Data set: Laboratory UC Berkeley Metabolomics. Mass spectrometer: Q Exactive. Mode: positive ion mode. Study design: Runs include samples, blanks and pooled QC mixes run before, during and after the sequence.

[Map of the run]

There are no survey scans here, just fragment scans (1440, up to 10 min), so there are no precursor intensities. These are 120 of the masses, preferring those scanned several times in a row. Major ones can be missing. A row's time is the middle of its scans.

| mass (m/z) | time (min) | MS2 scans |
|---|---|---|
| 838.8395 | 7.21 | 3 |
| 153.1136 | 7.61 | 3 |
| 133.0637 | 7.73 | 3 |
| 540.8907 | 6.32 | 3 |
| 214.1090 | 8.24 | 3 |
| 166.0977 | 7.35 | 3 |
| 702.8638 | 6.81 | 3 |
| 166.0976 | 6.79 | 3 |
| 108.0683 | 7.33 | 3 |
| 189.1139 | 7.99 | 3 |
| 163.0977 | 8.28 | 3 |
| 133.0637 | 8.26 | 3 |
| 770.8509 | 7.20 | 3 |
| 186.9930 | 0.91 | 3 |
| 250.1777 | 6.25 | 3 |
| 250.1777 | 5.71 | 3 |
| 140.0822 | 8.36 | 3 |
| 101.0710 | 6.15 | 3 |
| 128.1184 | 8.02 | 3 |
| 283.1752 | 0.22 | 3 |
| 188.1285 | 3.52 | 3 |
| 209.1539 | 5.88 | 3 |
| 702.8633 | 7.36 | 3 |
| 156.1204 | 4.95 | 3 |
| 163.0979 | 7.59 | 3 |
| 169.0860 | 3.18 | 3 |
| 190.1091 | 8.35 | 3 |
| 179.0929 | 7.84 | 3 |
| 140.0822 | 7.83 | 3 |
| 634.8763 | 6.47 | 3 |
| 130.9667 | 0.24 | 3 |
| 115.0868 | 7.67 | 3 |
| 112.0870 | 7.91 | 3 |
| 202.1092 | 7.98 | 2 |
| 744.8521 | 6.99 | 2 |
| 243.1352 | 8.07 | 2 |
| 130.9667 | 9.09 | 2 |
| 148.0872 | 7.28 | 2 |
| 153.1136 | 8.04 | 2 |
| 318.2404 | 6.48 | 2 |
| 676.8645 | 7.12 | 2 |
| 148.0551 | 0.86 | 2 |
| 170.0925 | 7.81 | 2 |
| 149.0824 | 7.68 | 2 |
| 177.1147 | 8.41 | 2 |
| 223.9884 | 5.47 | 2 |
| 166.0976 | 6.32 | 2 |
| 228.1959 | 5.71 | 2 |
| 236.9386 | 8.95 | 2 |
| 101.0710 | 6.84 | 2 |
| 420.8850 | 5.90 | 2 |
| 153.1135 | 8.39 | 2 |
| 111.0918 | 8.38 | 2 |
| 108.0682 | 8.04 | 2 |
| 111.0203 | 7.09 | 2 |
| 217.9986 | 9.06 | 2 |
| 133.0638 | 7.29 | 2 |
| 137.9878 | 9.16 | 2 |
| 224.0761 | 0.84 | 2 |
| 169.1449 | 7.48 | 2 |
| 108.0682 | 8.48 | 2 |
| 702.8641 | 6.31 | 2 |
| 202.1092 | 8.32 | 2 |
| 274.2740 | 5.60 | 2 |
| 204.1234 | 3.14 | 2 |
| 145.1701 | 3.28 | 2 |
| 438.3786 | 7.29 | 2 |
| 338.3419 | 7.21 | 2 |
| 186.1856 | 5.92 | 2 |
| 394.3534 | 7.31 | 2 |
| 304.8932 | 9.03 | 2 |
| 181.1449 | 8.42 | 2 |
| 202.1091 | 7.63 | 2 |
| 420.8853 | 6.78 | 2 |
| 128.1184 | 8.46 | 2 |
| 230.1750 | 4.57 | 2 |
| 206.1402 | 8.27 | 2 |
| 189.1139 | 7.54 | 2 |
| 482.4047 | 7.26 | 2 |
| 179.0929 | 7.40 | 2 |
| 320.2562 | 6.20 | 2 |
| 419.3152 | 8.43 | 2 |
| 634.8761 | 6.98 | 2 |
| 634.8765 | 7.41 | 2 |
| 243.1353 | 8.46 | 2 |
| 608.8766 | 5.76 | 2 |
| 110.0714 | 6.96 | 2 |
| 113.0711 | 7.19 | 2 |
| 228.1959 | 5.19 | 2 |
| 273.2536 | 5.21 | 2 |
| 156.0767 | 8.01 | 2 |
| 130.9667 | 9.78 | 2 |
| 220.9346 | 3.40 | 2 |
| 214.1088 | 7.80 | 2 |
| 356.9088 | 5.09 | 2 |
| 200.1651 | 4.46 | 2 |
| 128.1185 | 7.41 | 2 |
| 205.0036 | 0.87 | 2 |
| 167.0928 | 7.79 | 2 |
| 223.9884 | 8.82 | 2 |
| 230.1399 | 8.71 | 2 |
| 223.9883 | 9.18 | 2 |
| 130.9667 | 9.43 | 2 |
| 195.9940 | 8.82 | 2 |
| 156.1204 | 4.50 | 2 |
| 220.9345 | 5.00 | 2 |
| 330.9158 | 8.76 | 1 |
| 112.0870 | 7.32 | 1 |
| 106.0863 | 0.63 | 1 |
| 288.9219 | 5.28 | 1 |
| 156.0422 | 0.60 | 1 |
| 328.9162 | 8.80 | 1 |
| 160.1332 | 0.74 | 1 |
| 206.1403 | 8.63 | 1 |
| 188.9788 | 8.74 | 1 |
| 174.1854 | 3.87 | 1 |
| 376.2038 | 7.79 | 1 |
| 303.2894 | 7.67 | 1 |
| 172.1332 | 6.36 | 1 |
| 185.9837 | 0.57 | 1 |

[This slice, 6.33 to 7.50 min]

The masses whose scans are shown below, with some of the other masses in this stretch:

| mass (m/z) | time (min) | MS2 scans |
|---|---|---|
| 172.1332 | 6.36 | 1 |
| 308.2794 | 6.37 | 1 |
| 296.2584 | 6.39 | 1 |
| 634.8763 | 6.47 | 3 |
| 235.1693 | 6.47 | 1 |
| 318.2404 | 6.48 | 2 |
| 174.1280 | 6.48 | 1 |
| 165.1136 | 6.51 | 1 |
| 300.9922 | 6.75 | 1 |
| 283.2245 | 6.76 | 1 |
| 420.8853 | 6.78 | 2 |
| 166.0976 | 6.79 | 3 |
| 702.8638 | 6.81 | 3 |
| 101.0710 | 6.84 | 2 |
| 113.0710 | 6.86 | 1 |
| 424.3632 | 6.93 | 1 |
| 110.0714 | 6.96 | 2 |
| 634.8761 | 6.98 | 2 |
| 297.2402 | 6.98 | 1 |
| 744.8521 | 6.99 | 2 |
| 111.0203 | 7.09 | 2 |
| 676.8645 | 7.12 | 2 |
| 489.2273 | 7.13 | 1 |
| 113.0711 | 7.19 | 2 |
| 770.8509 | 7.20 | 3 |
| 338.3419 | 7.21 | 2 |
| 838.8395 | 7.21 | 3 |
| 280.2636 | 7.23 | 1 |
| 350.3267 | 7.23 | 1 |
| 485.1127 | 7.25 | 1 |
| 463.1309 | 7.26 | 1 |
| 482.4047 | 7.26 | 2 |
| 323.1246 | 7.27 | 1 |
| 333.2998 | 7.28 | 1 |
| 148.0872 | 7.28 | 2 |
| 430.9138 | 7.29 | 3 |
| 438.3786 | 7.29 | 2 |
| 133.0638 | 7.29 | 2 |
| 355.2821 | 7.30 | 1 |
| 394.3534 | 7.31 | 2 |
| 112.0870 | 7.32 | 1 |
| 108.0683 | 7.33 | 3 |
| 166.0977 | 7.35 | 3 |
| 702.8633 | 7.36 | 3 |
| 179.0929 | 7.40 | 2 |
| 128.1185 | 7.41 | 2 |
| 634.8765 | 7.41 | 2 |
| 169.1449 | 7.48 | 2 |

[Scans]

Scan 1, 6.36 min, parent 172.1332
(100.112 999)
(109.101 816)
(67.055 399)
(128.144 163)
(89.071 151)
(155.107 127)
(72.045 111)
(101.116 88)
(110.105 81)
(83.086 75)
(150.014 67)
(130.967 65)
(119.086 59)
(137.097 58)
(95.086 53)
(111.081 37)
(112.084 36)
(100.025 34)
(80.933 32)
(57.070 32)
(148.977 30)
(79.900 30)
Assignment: Composition C9H18NO2+; not identified further.

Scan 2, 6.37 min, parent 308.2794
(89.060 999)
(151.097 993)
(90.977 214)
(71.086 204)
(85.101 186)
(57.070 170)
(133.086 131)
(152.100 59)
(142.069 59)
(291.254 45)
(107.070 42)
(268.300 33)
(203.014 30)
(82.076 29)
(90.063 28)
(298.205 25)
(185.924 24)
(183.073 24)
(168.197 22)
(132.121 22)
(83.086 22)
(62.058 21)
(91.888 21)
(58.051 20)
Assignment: Ion C16H38NO4+, likely [M+NH4]+ of C16H34O4; structure open.
Ranked candidates for C16H34O4 [M+NH4]+: 2-[2-(2-decoxyethoxy)ethoxy]ethanol, CCCCCCCCCCOCCOCCOCCO 0.49; 2-[2-[2-(8-methylnonoxy)ethoxy]ethoxy]ethanol, CC(C)CCCCCCCOCCOCCOCCO 0.14; 2-[2-[2-(3-methylnonoxy)ethoxy]ethoxy]ethanol, CCCCCCC(C)CCOCCOCCOCCO 0.06; 2-[2-[2-(7-methylnonoxy)ethoxy]ethoxy]ethanol, CCC(C)CCCCCCOCCOCCOCCO 0.04; none of these 0.27

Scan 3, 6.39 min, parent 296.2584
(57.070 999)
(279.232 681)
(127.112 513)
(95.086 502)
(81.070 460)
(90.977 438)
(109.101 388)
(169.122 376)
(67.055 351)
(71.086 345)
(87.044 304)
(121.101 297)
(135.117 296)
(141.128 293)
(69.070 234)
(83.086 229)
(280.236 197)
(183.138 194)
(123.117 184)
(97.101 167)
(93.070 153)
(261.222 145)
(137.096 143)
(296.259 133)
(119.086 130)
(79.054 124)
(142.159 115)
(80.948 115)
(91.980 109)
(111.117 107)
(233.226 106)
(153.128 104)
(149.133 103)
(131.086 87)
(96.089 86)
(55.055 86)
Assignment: Composition C18H34NO2+; not identified further.

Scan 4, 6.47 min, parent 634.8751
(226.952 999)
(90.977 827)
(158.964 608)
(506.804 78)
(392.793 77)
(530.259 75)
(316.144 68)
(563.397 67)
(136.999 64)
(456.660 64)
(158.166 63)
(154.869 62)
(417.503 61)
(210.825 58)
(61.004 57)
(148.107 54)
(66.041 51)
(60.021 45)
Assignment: Likely salt cluster ion.

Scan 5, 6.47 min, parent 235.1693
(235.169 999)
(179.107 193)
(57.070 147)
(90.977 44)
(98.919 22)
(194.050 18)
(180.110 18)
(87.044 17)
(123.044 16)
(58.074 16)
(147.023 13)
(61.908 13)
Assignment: Tentatively 3,5-Ditert-butyl-4-hydroxybenzaldehyde, CC(C)(C)c1cc(C=O)cc(C(C)(C)C)c1O (C15H22O2, [M+H]+).
Ranked candidates for C15H22O2 [M+H]+: 3,5-Ditert-butyl-4-hydroxybenzaldehyde, CC(C)(C)c1cc(C=O)cc(C(C)(C)C)c1O 0.66; 3,5-Di-tert-butylsalicylaldehyde, CC(C)(C)c1cc(C=O)c(O)c(C(C)(C)C)c1 0.19; 3,5-Di-tert-butylbenzoic acid, CC(C)(C)c1cc(C(=O)O)cc(C(C)(C)C)c1 0.03; none of these 0.12

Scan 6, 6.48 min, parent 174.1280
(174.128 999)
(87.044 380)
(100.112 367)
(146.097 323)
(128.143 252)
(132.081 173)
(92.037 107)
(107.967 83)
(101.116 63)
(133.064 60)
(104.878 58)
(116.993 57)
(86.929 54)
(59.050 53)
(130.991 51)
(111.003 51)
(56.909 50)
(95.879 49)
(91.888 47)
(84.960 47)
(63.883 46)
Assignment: Tentative composition C12H16N+.

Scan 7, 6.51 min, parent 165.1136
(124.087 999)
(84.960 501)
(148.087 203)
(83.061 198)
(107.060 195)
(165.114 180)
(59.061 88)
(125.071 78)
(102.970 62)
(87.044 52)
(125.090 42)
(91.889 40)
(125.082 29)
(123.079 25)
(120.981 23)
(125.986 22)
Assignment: Composition C8H13N4+; not identified further.

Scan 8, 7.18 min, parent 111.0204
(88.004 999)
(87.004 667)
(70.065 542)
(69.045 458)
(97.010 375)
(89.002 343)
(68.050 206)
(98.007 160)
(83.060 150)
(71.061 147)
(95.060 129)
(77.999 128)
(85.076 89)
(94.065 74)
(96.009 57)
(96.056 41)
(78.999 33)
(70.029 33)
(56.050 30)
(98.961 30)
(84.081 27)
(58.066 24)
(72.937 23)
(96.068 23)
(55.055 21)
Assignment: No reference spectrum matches. Formula: undetermined.

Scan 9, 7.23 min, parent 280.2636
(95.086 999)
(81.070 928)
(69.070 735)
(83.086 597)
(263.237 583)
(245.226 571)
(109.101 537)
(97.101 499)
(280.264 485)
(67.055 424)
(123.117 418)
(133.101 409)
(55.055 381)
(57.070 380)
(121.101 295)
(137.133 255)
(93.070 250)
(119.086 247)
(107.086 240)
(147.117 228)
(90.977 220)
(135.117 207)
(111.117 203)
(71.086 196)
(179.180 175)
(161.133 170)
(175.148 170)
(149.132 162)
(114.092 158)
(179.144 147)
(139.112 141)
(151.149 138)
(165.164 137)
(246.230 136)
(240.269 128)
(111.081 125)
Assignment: A weak lead: FA 18:2 amide, C18H33NO, [M+H]+.

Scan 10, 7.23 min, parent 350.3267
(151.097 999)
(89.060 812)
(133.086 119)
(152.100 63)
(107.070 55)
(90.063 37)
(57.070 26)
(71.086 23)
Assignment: [M+NH4]+ of C19H40O4; a weak lead is 2-[2-(2-tridecoxyethoxy)ethoxy]ethanol, CCCCCCCCCCCCCOCCOCCOCCO or something close to it.

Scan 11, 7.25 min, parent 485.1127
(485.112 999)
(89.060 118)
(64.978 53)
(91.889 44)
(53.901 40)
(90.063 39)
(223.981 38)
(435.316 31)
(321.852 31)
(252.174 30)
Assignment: Composition C23H21F3N2NaO3S+; not identified further. Another ion of the same compound would help confirm this.

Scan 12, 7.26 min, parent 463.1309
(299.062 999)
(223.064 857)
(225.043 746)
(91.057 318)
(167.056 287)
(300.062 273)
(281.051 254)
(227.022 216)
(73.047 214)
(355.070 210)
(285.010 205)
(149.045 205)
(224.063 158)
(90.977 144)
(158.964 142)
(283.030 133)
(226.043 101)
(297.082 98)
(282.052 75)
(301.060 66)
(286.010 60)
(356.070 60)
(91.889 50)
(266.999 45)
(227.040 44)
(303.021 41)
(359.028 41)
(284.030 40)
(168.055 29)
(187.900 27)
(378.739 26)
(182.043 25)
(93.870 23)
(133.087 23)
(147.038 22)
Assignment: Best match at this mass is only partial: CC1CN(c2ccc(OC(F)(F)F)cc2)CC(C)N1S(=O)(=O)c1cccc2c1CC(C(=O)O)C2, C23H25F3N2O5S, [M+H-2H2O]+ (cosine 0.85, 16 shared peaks). Formula: undetermined.

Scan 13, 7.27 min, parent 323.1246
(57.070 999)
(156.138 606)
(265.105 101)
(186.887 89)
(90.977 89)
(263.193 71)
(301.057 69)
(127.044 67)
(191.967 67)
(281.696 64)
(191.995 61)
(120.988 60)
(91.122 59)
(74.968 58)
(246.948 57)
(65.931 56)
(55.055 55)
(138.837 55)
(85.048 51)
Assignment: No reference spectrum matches. Ranked ion formulas (unconfirmed): C15H19N2O6+ 0.18. Low-mass fragments fit 57.070 C4H9+, 55.055 C4H7+.

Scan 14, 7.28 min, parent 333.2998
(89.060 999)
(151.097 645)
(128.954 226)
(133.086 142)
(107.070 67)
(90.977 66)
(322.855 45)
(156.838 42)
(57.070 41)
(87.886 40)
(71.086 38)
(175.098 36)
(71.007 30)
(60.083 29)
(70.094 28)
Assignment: Comes out with scan 10, and the two masses fit one molecule, C19H40O4, as [M+NH4]+ there and [M+H]+ here. [M+H]+ of C19H40O4; a weak lead is 2-[2-(2-tridecoxyethoxy)ethoxy]ethanol, CCCCCCCCCCCCCOCCOCCOCCO or something close to it.

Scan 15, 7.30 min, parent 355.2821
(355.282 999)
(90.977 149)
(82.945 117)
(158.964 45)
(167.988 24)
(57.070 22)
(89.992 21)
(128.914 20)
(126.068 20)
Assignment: Elutes with scan 10, and together they fit one molecule, C19H40O4, as [M+NH4]+ there and [M+Na]+ here. That would make the ion C19H40NaO4+.

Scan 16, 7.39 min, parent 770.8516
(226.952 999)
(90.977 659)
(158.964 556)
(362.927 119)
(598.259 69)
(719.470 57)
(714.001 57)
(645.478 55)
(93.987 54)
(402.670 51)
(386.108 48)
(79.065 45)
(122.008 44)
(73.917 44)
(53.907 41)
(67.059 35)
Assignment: Likely salt cluster ion. A better scan would help confirm this.

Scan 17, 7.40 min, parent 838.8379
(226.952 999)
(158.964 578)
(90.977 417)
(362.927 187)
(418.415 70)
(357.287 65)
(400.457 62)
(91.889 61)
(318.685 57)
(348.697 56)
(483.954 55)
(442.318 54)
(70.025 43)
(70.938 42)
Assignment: Likely salt cluster ion. A better scan would help confirm this.

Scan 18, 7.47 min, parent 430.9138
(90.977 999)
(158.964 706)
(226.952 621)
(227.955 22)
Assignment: Likely salt cluster ion.

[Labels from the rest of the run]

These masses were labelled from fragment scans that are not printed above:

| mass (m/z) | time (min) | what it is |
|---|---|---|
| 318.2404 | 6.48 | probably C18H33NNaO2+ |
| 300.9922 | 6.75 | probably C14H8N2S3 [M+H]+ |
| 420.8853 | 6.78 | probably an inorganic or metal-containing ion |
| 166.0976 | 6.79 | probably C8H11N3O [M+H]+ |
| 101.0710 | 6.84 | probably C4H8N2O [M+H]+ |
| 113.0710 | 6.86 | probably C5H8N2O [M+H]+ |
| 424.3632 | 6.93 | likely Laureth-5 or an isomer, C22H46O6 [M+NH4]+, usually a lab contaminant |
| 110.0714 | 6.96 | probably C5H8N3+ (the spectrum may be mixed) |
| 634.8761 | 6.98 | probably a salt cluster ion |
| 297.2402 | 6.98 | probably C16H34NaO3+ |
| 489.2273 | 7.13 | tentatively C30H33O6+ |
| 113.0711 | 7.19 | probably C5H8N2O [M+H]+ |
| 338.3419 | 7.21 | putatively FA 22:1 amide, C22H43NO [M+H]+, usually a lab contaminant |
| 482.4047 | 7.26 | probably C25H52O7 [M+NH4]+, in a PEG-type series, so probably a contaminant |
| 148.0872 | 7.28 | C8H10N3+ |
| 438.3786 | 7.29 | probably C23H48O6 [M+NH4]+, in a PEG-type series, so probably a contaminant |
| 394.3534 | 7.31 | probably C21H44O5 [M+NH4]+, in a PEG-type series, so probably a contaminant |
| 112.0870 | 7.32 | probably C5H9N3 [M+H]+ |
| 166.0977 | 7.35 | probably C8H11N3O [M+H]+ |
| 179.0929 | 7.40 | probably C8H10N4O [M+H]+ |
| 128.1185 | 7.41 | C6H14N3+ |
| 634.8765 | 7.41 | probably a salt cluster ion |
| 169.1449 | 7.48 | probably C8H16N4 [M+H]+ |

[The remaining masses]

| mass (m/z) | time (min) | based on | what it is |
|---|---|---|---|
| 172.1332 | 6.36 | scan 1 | C9H18NO2+ |
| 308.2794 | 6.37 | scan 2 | probably C16H34O4 [M+NH4]+ |
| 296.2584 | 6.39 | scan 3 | C18H34NO2+ |
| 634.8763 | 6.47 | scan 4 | probably a salt cluster ion |
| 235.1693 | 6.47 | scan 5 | tentatively 3,5-Ditert-butyl-4-hydroxybenzaldehyde, C15H22O2 [M+H]+, usually a lab contaminant |
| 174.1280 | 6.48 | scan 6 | tentatively C12H16N+ |
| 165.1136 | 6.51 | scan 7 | C8H13N4+ |
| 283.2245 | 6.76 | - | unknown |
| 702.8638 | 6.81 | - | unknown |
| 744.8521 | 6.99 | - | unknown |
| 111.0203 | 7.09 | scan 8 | unknown |
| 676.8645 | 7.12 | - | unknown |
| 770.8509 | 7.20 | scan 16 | probably a salt cluster ion |
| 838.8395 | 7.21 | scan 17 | probably a salt cluster ion |
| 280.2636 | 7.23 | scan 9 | tentatively FA 18:2 amide, C18H33NO [M+H]+ |
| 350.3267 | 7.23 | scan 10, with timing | probably [M+NH4]+ of the molecule that gives 333.2998 (tentatively 2-[2-(2-tridecoxyethoxy)ethoxy]ethanol or an isomer), usually a lab contaminant |
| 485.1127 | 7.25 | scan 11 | probably C23H21F3N2NaO3S+ |
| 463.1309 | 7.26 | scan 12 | unknown |
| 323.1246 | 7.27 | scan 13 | unknown |
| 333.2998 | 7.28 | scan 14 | tentatively 2-[2-(2-tridecoxyethoxy)ethoxy]ethanol or an isomer, C19H40O4 [M+H]+, usually a lab contaminant |
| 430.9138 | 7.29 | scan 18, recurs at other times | probably a salt cluster ion (perhaps background, or a peak's tail) |
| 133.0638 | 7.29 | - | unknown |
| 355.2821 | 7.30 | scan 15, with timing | probably [M+Na]+ of the molecule that gives 333.2998 (tentatively 2-[2-(2-tridecoxyethoxy)ethoxy]ethanol or an isomer), usually a lab contaminant |
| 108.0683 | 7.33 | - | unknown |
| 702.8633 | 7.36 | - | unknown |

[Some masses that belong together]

- At 7.28 min, 3 masses probably come from one molecule, tentatively 2-[2-(2-tridecoxyethoxy)ethoxy]ethanol or an isomer (C19H40O4), usually a lab contaminant: 333.2998 [M+H]+, 355.2821 [M+Na]+ and 350.3267 [M+NH4]+.